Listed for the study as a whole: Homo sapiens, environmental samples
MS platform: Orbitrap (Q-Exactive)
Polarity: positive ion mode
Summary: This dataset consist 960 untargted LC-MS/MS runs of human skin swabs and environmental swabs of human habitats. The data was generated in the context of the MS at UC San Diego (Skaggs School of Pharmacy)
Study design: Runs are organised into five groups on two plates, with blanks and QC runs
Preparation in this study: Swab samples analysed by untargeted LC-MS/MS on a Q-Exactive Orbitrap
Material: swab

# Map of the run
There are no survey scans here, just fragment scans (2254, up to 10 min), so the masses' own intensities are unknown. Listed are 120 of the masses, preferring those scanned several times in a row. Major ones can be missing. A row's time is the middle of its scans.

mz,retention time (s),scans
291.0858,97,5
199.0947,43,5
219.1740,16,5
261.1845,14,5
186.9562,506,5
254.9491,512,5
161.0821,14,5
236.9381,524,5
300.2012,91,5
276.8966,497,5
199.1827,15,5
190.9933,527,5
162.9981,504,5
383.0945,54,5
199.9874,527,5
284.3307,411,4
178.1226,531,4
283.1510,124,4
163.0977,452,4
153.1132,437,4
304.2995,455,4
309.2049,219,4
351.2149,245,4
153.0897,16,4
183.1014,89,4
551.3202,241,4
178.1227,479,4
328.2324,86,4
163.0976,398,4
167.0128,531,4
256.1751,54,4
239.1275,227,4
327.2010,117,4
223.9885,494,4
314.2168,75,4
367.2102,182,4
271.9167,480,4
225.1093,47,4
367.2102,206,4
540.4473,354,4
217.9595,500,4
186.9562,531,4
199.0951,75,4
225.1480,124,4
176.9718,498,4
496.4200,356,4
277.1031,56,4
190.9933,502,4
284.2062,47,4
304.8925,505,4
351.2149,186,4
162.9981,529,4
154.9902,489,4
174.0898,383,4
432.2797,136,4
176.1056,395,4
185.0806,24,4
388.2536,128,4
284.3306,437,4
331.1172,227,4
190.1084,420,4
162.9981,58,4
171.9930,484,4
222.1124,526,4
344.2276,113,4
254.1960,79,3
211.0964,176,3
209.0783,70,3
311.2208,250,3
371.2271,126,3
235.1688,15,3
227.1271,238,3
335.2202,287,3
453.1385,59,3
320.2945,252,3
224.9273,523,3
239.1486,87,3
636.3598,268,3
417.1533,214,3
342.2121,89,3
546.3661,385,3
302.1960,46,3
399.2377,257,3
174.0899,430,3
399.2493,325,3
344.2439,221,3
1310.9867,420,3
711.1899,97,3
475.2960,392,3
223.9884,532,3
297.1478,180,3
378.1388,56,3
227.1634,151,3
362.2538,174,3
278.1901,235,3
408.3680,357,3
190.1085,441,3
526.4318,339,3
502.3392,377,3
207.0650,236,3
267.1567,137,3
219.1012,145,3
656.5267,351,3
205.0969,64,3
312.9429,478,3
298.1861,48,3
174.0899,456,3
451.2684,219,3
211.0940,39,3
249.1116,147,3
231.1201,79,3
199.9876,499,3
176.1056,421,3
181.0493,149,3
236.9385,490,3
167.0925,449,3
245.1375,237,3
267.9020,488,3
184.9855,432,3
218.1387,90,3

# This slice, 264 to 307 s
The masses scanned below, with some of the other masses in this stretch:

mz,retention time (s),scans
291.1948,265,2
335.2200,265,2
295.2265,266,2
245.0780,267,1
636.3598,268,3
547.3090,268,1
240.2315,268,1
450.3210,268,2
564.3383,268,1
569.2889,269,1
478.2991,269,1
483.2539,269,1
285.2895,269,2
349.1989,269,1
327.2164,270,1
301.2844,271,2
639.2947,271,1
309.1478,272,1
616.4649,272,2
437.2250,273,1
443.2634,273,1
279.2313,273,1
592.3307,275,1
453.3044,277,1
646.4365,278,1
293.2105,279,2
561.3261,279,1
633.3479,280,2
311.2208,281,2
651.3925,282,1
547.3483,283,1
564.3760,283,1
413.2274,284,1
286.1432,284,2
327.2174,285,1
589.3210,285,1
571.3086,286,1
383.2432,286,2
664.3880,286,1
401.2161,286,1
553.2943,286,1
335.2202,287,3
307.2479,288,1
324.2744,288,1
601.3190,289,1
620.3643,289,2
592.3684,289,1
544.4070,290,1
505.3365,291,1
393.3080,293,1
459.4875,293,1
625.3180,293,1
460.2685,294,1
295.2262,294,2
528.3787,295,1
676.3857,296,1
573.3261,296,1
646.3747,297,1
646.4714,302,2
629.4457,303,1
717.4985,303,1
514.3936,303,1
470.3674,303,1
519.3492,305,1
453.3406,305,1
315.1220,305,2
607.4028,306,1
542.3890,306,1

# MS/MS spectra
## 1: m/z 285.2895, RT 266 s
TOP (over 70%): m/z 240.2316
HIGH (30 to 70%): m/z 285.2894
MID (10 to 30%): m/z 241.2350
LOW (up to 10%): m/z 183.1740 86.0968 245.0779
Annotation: Likely N-[3-(Dimethylamino)propyl]dodecanamide, CCCCCCCCCCCC(=O)NCCCN(C)C or a close isomer (C17H36N2O, [M+H]+). Class: Fatty Acyls.
Peak assignments:
- m/z 285.2894 precursor
- m/z 240.2316 C15H30NO+

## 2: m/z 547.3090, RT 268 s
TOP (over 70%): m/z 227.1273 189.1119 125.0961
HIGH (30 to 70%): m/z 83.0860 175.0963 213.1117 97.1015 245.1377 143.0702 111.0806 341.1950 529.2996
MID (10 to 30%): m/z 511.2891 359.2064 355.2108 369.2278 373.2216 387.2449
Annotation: Tentative composition C27H47O11+.
Peak assignments:
- m/z 529.2996 C27H45O10+
- m/z 511.2891 C27H43O9+
- m/z 373.2216 C19H33O7+
- m/z 369.2278 C20H33O6+
- m/z 359.2064 C18H31O7+
- m/z 355.2108 C19H31O6+
- m/z 341.1950 C18H29O6+
- m/z 245.1377 C12H21O5+
- m/z 227.1273 C12H19O4+
- m/z 213.1117 C11H17O4+
- m/z 189.1119 C9H17O4+
- m/z 175.0963 C8H15O4+
- m/z 143.0702 C7H11O3+
- m/z 125.0961 C8H13O+
- m/z 111.0806 C7H11O+
- m/z 97.1015 C7H13+
- m/z 83.0860 C6H11+

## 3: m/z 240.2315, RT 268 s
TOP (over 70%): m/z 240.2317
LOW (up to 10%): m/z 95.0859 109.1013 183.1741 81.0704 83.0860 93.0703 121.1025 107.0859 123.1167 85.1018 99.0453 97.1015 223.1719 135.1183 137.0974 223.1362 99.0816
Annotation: Composition C15H30NO+; not identified further.
Peak assignments:
- m/z 240.2317 precursor
- m/z 183.1741 C12H23O+
- m/z 123.1167 C9H15+
- m/z 109.1013 C8H13+
- m/z 107.0859 C8H11+
- m/z 97.1015 C7H13+
- m/z 95.0859 C7H11+
- m/z 93.0703 C7H9+
- m/z 85.1018 C6H13+
- m/z 83.0860 C6H11+
- m/z 81.0704 C6H9+

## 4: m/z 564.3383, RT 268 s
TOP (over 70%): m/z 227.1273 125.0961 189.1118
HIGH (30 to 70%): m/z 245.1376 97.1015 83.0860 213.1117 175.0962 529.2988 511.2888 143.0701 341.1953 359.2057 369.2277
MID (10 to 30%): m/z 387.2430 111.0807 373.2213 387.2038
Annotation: Tentative composition C27H50NO11+.
Peak assignments:
- m/z 529.2988 C27H45O10+
- m/z 511.2888 C27H43O9+
- m/z 373.2213 C19H33O7+
- m/z 369.2277 C20H33O6+
- m/z 359.2057 C18H31O7+
- m/z 341.1953 C18H29O6+
- m/z 245.1376 C12H21O5+
- m/z 227.1273 C12H19O4+
- m/z 213.1117 C11H17O4+
- m/z 189.1118 C9H17O4+
- m/z 175.0962 C8H15O4+
- m/z 143.0701 C7H11O3+
- m/z 125.0961 C8H13O+
- m/z 111.0807 C7H11O+
- m/z 97.1015 C7H13+
- m/z 83.0860 C6H11+

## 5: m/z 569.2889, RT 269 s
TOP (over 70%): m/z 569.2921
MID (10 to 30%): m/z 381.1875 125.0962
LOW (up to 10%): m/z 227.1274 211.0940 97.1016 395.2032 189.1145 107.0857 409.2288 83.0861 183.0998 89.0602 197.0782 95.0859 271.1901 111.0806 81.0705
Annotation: By mass alone: 125.0962 C8H13O+, 111.0806 C7H11O+, 107.0857 C8H11+, 97.1016 C7H13+, 95.0859 C7H11+, 89.0602 C4H9O2+, 83.0861 C6H11+. Possible markers: 89.0602 (polyethylene glycol unit).

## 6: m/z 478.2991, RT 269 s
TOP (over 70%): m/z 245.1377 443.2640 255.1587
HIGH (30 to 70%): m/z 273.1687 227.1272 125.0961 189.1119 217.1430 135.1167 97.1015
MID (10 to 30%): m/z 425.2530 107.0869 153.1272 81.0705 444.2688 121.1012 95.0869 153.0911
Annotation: Tentative composition C23H44NO9+.
Peak assignments:
- m/z 443.2640 C23H39O8+
- m/z 425.2530 C23H37O7+
- m/z 273.1687 C14H25O5+
- m/z 255.1587 C14H23O4+
- m/z 245.1377 C12H21O5+
- m/z 227.1272 C12H19O4+
- m/z 217.1430 C11H21O4+
- m/z 189.1119 C9H17O4+
- m/z 153.1272 C10H17O+
- m/z 153.0911 C9H13O2+
- m/z 135.1167 C10H15+
- m/z 125.0961 C8H13O+
- m/z 121.1012 C9H13+
- m/z 97.1015 C7H13+
- m/z 81.0705 C6H9+

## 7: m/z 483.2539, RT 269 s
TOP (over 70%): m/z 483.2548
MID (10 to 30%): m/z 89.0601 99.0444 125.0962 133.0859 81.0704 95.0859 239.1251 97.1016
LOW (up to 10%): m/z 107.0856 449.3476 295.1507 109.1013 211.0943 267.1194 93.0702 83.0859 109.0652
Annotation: Formula candidates: C20H39N2O11+ 0.45. By mass alone: 125.0962 C8H13O+, 109.1013 C8H13+, 109.0652 C7H9O+, 107.0856 C8H11+, 99.0444 C5H7O2+, 97.1016 C7H13+, 95.0859 C7H11+, 93.0702 C7H9+, 89.0601 C4H9O2+, 83.0859 C6H11+, 81.0704 C6H9+. Possible markers: 89.0601 (polyethylene glycol unit).

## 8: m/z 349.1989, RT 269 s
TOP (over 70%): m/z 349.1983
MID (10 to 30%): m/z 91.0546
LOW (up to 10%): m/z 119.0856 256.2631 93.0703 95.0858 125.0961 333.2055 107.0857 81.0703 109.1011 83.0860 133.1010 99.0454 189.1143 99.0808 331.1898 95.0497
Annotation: Losses from the precursor: H2O to 331.1898. By mass alone: 125.0961 C8H13O+, 119.0856 C9H11+, 109.1011 C8H13+, 107.0857 C8H11+, 99.0808 C6H11O+, 95.0858 C7H11+, 93.0703 C7H9+, 91.0546 C7H7+, 83.0860 C6H11+, 81.0703 C6H9+. Possible markers: 91.0546 (benzyl or tropylium).

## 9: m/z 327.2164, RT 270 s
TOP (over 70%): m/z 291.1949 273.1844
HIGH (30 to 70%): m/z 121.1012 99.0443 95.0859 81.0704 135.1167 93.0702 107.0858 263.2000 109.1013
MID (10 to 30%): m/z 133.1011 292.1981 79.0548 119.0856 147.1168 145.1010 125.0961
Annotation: C18H31O5+; most likely C18H30O5 as [M+H]+. No structure assigned.
Peak assignments:
- m/z 291.1949 C18H27O3+
- m/z 273.1844 C18H25O2+
- m/z 263.2000 C17H27O2+
- m/z 147.1168 C11H15+
- m/z 145.1010 C11H13+
- m/z 135.1167 C10H15+
- m/z 125.0961 C8H13O+
- m/z 121.1012 C9H13+
- m/z 119.0856 C9H11+
- m/z 109.1013 C8H13+
- m/z 107.0858 C8H11+
- m/z 99.0443 C5H7O2+
- m/z 95.0859 C7H11+
- m/z 93.0702 C7H9+
- m/z 81.0704 C6H9+
- m/z 79.0548 C6H7+

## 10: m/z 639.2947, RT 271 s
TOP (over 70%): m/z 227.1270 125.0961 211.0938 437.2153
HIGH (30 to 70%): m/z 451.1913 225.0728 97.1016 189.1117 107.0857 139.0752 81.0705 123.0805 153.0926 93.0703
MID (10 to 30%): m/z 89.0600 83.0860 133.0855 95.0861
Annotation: Tentative composition C30H48NaO13+. This ion alone may not settle the call.
Peak assignments:
- m/z 227.1270 C12H19O4+
- m/z 225.0728 C9H14NaO5+
- m/z 211.0938 C9H16NaO4+
- m/z 189.1117 C9H17O4+
- m/z 139.0752 C8H11O2+
- m/z 125.0961 C8H13O+
- m/z 123.0805 C8H11O+
- m/z 107.0857 C8H11+
- m/z 97.1016 C7H13+
- m/z 95.0861 C7H11+
- m/z 93.0703 C7H9+
- m/z 89.0600 C4H9O2+
- m/z 83.0860 C6H11+
- m/z 81.0705 C6H9+

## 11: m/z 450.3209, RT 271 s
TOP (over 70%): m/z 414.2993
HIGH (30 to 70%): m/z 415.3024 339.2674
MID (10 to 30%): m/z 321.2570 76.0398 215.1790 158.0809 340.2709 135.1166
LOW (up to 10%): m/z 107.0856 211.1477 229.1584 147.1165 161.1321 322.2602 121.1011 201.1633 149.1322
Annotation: [M+H]+ of C26H43NO5: Glycoursodeoxycholic acid, CC(CCC(=O)NCC(=O)O)C1CCC2C3C(O)CC4CC(O)CCC4(C)C3CCC12C, or an isomer much like it.
Peak assignments:
- m/z 414.2993 C26H40NO3+
- m/z 339.2674 C24H35O+
- m/z 321.2570 C24H33+
- m/z 229.1584 C16H21O+
- m/z 215.1790 C16H23+
- m/z 211.1477 C16H19+
- m/z 201.1633 C15H21+
- m/z 161.1321 C12H17+
- m/z 158.0809 C7H12NO3+
- m/z 149.1322 C11H17+
- m/z 147.1165 C11H15+
- m/z 135.1166 C10H15+
- m/z 121.1011 C9H13+
- m/z 107.0856 C8H11+
- m/z 76.0398 C2H6NO2+

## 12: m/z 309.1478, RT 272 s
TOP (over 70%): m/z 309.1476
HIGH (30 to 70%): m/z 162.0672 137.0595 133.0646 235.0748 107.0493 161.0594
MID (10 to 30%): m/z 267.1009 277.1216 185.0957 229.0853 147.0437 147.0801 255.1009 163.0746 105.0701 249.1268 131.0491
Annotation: Composition C20H21O3+; not identified further.
Peak assignments:
- m/z 309.1476 precursor
- m/z 277.1216 C19H17O2+
- m/z 267.1009 C17H15O3+
- m/z 255.1009 C16H15O3+
- m/z 249.1268 C18H17O+
- m/z 235.0748 C16H11O2+
- m/z 229.0853 C14H13O3+
- m/z 185.0957 C13H13O+
- m/z 163.0746 C10H11O2+
- m/z 162.0672 C10H10O2+•
- m/z 161.0594 C10H9O2+
- m/z 147.0801 C10H11O+
- m/z 147.0437 C9H7O2+
- m/z 137.0595 C8H9O2+
- m/z 133.0646 C9H9O+
- m/z 131.0491 C9H7O+
- m/z 107.0493 C7H7O+
- m/z 105.0701 C8H9+

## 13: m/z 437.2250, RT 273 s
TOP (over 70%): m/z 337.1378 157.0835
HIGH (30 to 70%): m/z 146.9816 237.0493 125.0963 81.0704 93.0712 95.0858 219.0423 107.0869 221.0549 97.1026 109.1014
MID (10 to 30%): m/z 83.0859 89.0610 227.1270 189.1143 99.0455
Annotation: C18H39NaO8P+; most likely C18H39O8P as [M+Na]+. No structure assigned. Class: Organic phosphoric acids and derivatives.
Ranked candidates for C18H39O8P [M+Na]+:
- 0.09 bis(2-butoxyethyl) 2-(3-hydroxybutoxy)ethyl phosphate, CCCCOCCOP(=O)(OCCOCCCC)OCCOCCC(C)O
- 0.09 bis(2-butoxyethyl) 2-(4-hydroxybutoxy)ethyl phosphate, CCCCOCCOP(=O)(OCCOCCCC)OCCOCCCCO
- 0.82 something else
Peak assignments:
- m/z 337.1378 C12H27NaO7P+
- m/z 237.0493 C6H15NaO6P+
- m/z 227.1270 C12H19O4+
- m/z 221.0549 C6H15NaO5P+
- m/z 157.0835 C6H14NaO3+
- m/z 146.9816 C2H5NaO4P+
- m/z 125.0963 C8H13O+
- m/z 109.1014 C8H13+
- m/z 95.0858 C7H11+
- m/z 83.0859 C6H11+
- m/z 81.0704 C6H9+

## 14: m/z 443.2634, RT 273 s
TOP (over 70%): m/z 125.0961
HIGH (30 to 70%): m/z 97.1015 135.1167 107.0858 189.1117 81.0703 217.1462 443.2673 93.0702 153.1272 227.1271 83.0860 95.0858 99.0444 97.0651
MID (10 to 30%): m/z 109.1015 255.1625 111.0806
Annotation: Composition C23H39O8+; not identified further.
Peak assignments:
- m/z 443.2673 precursor
- m/z 227.1271 C12H19O4+
- m/z 189.1117 C9H17O4+
- m/z 153.1272 C10H17O+
- m/z 135.1167 C10H15+
- m/z 125.0961 C8H13O+
- m/z 111.0806 C7H11O+
- m/z 109.1015 C8H13+
- m/z 107.0858 C8H11+
- m/z 99.0444 C5H7O2+
- m/z 97.1015 C7H13+
- m/z 97.0651 C6H9O+
- m/z 95.0858 C7H11+
- m/z 93.0702 C7H9+
- m/z 83.0860 C6H11+
- m/z 81.0703 C6H9+

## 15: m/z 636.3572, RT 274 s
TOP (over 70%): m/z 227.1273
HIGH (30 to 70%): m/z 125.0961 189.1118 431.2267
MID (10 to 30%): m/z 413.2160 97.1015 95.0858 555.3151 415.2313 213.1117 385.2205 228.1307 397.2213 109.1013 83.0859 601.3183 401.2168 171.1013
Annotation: C30H54NO13+; most likely C30H50O13 as [M+NH4]+. No structure assigned.
Peak assignments:
- m/z 555.3151 C29H47O10+
- m/z 431.2267 C21H35O9+
- m/z 415.2313 C21H35O8+
- m/z 413.2160 C21H33O8+
- m/z 401.2168 C20H33O8+
- m/z 397.2213 C21H33O7+
- m/z 385.2205 C20H33O7+
- m/z 227.1273 C12H19O4+
- m/z 213.1117 C11H17O4+
- m/z 189.1118 C9H17O4+
- m/z 171.1013 C9H15O3+
- m/z 125.0961 C8H13O+
- m/z 109.1013 C8H13+
- m/z 97.1015 C7H13+
- m/z 95.0858 C7H11+
- m/z 83.0859 C6H11+

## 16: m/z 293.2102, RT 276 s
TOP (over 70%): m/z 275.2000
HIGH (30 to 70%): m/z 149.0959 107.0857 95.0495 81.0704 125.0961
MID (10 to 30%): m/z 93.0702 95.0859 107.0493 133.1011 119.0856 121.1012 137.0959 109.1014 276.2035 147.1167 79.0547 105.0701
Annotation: Composition C18H29O3+; not identified further.
Peak assignments:
- m/z 275.2000 C18H27O2+
- m/z 149.0959 C10H13O+
- m/z 147.1167 C11H15+
- m/z 137.0959 C9H13O+
- m/z 125.0961 C8H13O+
- m/z 121.1012 C9H13+
- m/z 119.0856 C9H11+
- m/z 109.1014 C8H13+
- m/z 107.0857 C8H11+
- m/z 107.0493 C7H7O+
- m/z 105.0701 C8H9+
- m/z 95.0859 C7H11+
- m/z 95.0495 C6H7O+
- m/z 93.0702 C7H9+
- m/z 81.0704 C6H9+
- m/z 79.0547 C6H7+

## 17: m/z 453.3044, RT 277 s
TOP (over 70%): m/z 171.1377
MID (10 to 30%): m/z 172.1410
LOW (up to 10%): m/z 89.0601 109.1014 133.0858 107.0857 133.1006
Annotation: Composition C22H45O9+; not identified further.
Peak assignments:
- m/z 171.1377 C10H19O2+
- m/z 89.0601 C4H9O2+

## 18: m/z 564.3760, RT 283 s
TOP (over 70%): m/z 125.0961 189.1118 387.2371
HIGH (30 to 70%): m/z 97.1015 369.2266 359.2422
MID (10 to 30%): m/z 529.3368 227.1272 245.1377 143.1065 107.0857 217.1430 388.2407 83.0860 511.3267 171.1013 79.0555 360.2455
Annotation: C28H54NO10+; most likely C28H50O10 as [M+NH4]+. No structure assigned.
Peak assignments:
- m/z 529.3368 C28H49O9+
- m/z 511.3267 C28H47O8+
- m/z 387.2371 C20H35O7+
- m/z 359.2422 C19H35O6+
- m/z 245.1377 C12H21O5+
- m/z 227.1272 C12H19O4+
- m/z 217.1430 C11H21O4+
- m/z 189.1118 C9H17O4+
- m/z 171.1013 C9H15O3+
- m/z 143.1065 C8H15O2+
- m/z 125.0961 C8H13O+
- m/z 107.0857 C8H11+
- m/z 97.1015 C7H13+
- m/z 83.0860 C6H11+

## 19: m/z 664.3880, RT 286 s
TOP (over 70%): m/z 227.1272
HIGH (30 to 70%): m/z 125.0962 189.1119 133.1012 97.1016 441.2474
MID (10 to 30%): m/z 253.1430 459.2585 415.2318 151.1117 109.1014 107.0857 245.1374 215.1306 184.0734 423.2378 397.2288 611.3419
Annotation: C32H58NO13+; most likely C32H54O13 as [M+NH4]+. No structure assigned.
Peak assignments:
- m/z 611.3419 C32H51O11+
- m/z 459.2585 C23H39O9+
- m/z 441.2474 C23H37O8+
- m/z 415.2318 C21H35O8+
- m/z 253.1430 C14H21O4+
- m/z 245.1374 C12H21O5+
- m/z 227.1272 C12H19O4+
- m/z 215.1306 C14H17NO+•
- m/z 189.1119 C9H17O4+
- m/z 151.1117 C10H15O+
- m/z 125.0962 C8H13O+
- m/z 109.1014 C8H13+
- m/z 107.0857 C8H11+
- m/z 97.1016 C7H13+

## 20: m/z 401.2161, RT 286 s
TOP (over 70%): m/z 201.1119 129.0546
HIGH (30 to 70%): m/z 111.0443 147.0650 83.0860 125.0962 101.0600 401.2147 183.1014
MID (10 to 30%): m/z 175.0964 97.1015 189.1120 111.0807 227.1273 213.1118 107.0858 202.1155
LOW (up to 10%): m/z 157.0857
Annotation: Composition C20H33O8+; not identified further.
Peak assignments:
- m/z 401.2147 precursor
- m/z 227.1273 C12H19O4+
- m/z 213.1118 C11H17O4+
- m/z 201.1119 C10H17O4+
- m/z 189.1120 C9H17O4+
- m/z 183.1014 C10H15O3+
- m/z 175.0964 C8H15O4+
- m/z 157.0857 C8H13O3+
- m/z 147.0650 C6H11O4+
- m/z 129.0546 C6H9O3+
- m/z 125.0962 C8H13O+
- m/z 111.0807 C7H11O+
- m/z 111.0443 C6H7O2+
- m/z 107.0858 C8H11+
- m/z 101.0600 C5H9O2+
- m/z 97.1015 C7H13+
- m/z 83.0860 C6H11+

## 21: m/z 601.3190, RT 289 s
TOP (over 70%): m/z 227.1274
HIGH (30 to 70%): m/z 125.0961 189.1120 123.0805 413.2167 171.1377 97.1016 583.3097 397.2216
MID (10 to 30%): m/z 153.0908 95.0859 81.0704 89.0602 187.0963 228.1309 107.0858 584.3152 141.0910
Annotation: C30H49O12+; most likely C30H48O12 as [M+H]+. No structure assigned.
Peak assignments:
- m/z 583.3097 C30H47O11+
- m/z 413.2167 C21H33O8+
- m/z 397.2216 C21H33O7+
- m/z 227.1274 C12H19O4+
- m/z 189.1120 C9H17O4+
- m/z 187.0963 C9H15O4+
- m/z 171.1377 C10H19O2+
- m/z 153.0908 C9H13O2+
- m/z 141.0910 C8H13O2+
- m/z 125.0961 C8H13O+
- m/z 123.0805 C8H11O+
- m/z 107.0858 C8H11+
- m/z 97.1016 C7H13+
- m/z 95.0859 C7H11+
- m/z 89.0602 C4H9O2+
- m/z 81.0704 C6H9+

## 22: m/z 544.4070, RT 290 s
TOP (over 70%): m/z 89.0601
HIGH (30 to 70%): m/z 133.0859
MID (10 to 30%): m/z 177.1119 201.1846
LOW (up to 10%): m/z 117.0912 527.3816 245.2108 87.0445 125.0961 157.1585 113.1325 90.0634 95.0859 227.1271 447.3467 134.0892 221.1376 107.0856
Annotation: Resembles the [M+NH4]+ spectrum of Polidocanol (CCCCCCCCCCCCOCCOCCOCCOCCOCCOCCOCCOCCOCCO, m/z 600.4681); the precursor differs by -C4H8. Likely C26H54O10, observed as [M+NH4]+. The formula is firmer than the structure.
Peak assignments:
- m/z 245.2108 C14H29O3+
- m/z 221.1376 C10H21O5+
- m/z 201.1846 C12H25O2+
- m/z 177.1119 C8H17O4+
- m/z 157.1585 C10H21O+
- m/z 117.0912 C6H13O2+
- m/z 113.1325 C8H17+
- m/z 89.0601 C4H9O2+
- m/z 87.0445 C4H7O2+

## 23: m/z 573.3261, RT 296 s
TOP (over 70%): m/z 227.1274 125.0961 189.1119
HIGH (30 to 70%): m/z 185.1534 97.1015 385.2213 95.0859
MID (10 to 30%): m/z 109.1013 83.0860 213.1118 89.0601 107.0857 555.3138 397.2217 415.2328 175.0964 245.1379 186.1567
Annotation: Tentative composition C29H49O11+. This ion alone may not settle the call.
Peak assignments:
- m/z 415.2328 C21H35O8+
- m/z 397.2217 C21H33O7+
- m/z 385.2213 C20H33O7+
- m/z 245.1379 C12H21O5+
- m/z 227.1274 C12H19O4+
- m/z 213.1118 C11H17O4+
- m/z 189.1119 C9H17O4+
- m/z 185.1534 C11H21O2+
- m/z 175.0964 C8H15O4+
- m/z 125.0961 C8H13O+
- m/z 109.1013 C8H13+
- m/z 107.0857 C8H11+
- m/z 97.1015 C7H13+
- m/z 95.0859 C7H11+
- m/z 89.0601 C4H9O2+
- m/z 83.0860 C6H11+

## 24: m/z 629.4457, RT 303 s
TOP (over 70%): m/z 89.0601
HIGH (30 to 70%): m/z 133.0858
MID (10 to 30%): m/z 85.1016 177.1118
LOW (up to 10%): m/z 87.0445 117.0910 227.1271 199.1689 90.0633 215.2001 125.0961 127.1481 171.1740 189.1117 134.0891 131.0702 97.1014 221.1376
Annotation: Composition C31H65O12+; not identified further.
Peak assignments:
- m/z 227.1271 C12H19O4+
- m/z 215.2001 C13H27O2+
- m/z 199.1689 C12H23O2+
- m/z 177.1118 C8H17O4+
- m/z 117.0910 C6H13O2+
- m/z 89.0601 C4H9O2+
- m/z 87.0445 C4H7O2+
- m/z 85.1016 C6H13+

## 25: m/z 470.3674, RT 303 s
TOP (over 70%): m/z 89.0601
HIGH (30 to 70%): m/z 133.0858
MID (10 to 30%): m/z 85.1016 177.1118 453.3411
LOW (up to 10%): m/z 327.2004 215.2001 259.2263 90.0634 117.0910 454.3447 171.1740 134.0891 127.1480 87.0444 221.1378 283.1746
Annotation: [M+NH4]+ of C23H48O8; best candidate, uncertain: CCCCCCCCCOCCOCCOCCOCCOCCOCCOCCO. Class: Organooxygen compounds.
Ranked candidates for C23H48O8 [M+NH4]+:
- 0.62 CCCCCCCCCOCCOCCOCCOCCOCCOCCOCCO
- 0.38 something else
Peak assignments:
- m/z 453.3411 C23H49O8+
- m/z 327.2004 C14H31O8+
- m/z 215.2001 C13H27O2+
- m/z 177.1118 C8H17O4+
- m/z 171.1740 C11H23O+
- m/z 127.1480 C9H19+
- m/z 117.0910 C6H13O2+
- m/z 89.0601 C4H9O2+
- m/z 85.1016 C6H13+

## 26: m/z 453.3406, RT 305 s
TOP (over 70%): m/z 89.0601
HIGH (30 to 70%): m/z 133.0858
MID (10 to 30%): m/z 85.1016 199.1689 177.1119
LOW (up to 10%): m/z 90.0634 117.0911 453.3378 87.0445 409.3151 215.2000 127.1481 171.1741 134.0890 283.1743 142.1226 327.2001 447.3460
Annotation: Comes out with scan 25, and together they fit one molecule, C23H48O8, as [M+NH4]+ there and [M+H]+ here. That would make the ion C23H49O8+.
Peak assignments:
- m/z 453.3378 precursor
- m/z 215.2000 C13H27O2+
- m/z 177.1119 C8H17O4+
- m/z 127.1481 C9H19+
- m/z 117.0911 C6H13O2+
- m/z 89.0601 C4H9O2+
- m/z 87.0445 C4H7O2+
- m/z 85.1016 C6H13+

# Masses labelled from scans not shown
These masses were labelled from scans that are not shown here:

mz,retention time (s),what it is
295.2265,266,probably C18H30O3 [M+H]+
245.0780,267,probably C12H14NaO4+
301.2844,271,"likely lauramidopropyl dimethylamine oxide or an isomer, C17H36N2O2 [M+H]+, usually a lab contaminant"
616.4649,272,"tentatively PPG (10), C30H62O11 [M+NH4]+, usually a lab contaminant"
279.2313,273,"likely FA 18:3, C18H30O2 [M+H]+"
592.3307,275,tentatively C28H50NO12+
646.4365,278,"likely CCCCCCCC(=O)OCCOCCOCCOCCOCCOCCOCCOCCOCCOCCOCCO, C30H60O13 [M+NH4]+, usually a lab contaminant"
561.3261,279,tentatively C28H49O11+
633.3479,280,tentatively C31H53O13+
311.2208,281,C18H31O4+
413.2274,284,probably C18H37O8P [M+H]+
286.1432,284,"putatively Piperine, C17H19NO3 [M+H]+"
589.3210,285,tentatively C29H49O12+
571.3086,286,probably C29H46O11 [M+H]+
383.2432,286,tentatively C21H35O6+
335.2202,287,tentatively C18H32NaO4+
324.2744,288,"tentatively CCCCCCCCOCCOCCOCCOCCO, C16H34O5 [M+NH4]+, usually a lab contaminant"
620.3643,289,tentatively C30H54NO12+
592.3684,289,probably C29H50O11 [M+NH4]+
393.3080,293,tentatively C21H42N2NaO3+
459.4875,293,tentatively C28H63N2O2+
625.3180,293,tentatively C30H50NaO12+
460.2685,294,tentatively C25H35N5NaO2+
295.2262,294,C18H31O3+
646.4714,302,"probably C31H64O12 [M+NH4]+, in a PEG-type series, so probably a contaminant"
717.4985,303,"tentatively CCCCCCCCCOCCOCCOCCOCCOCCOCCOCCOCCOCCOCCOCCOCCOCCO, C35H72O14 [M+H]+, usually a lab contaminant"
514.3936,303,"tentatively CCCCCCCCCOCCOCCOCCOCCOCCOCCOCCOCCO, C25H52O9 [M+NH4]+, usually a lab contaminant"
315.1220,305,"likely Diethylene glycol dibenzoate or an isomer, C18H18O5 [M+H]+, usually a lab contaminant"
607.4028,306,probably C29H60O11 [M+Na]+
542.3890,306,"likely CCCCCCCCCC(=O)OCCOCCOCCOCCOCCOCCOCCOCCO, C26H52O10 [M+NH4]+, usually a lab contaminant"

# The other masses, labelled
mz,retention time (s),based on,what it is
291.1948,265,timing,probably [M+H-2H2O]+ of the molecule that gives 327.2164 (C18H30O5)
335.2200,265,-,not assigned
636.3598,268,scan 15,probably C30H50O13 [M+NH4]+
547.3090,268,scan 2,tentatively C27H47O11+
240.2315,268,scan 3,C15H30NO+
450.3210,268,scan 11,"Glycoursodeoxycholic acid or an isomer, C26H43NO5 [M+H]+"
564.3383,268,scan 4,tentatively C27H50NO11+
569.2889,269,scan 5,not assigned
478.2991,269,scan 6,tentatively C23H44NO9+
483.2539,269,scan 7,not assigned
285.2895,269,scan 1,"likely N-[3-(Dimethylamino)propyl]dodecanamide or an isomer, C17H36N2O [M+H]+, usually a lab contaminant"
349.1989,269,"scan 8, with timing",probably [M+Na]+ of the molecule that gives 327.2164 (C18H30O5)
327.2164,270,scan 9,probably C18H30O5 [M+H]+
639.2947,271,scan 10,tentatively C30H48NaO13+
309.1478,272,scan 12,C20H21O3+
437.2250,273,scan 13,probably C18H39O8P [M+Na]+
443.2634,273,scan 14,C23H39O8+
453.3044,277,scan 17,C22H45O9+
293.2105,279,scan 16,C18H29O3+
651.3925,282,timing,"probably [M+Na]+ of the molecule that gives 646.4365 (C30H60O13), usually a lab contaminant"
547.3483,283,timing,probably [M+H]+ of the molecule that gives 564.3760 (C28H50O10)
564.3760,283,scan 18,probably C28H50O10 [M+NH4]+
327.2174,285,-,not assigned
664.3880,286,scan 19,probably C32H54O13 [M+NH4]+
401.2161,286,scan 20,C20H33O8+
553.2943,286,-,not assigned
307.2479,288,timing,"probably [M+H]+ of the molecule that gives 324.2744 (tentatively CCCCCCCCOCCOCCOCCOCCO), usually a lab contaminant"
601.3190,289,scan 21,probably C30H48O12 [M+H]+
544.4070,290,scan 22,"probably C26H54O10 [M+NH4]+, in a PEG-type series, so probably a contaminant"
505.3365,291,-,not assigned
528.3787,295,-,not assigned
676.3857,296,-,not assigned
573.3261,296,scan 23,tentatively C29H49O11+
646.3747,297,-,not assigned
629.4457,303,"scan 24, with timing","probably [M+H]+ of the molecule that gives 646.4714 (C31H64O12), in a PEG-type series, so probably a contaminant"
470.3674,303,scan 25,"tentatively CCCCCCCCCOCCOCCOCCOCCOCCOCCOCCO, C23H48O8 [M+NH4]+, usually a lab contaminant"
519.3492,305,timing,"probably [M+Na]+ of the molecule that gives 514.3936 (tentatively CCCCCCCCCOCCOCCOCCOCCOCCOCCOCCOCCO), usually a lab contaminant"
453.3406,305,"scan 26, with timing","probably [M+H]+ of the molecule that gives 470.3674 (tentatively CCCCCCCCCOCCOCCOCCOCCOCCOCCOCCO), usually a lab contaminant"

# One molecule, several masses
- At 270 s, 3 masses probably come from one molecule, C18H30O5: 327.2164 [M+H]+, 349.1989 [M+Na]+ and 291.1948 [M+H-2H2O]+.
- At 278 s, 2 masses probably come from one molecule, likely CCCCCCCC(=O)OCCOCCOCCOCCOCCOCCOCCOCCOCCOCCOCCO (C30H60O13), usually a lab contaminant: 646.4365 [M+NH4]+ and 651.3925 [M+Na]+.
- At 283 s, 2 masses probably come from one molecule, C28H50O10: 564.3760 [M+NH4]+ and 547.3483 [M+H]+.
- At 288 s, 2 masses probably come from one molecule, tentatively CCCCCCCCOCCOCCOCCOCCO (C16H34O5), usually a lab contaminant: 324.2744 [M+NH4]+ and 307.2479 [M+H]+.
- At 302 s, 2 masses probably come from one molecule, C31H64O12, in a PEG-type series, so probably a contaminant: 646.4714 [M+NH4]+ and 629.4457 [M+H]+.
- At 303 s, 2 masses probably come from one molecule, tentatively CCCCCCCCCOCCOCCOCCOCCOCCOCCOCCOCCO (C25H52O9), usually a lab contaminant: 514.3936 [M+NH4]+ and 519.3492 [M+Na]+.
- At 303 s, 2 masses probably come from one molecule, tentatively CCCCCCCCCOCCOCCOCCOCCOCCOCCOCCO (C23H48O8), usually a lab contaminant: 470.3674 [M+NH4]+ and 453.3406 [M+H]+.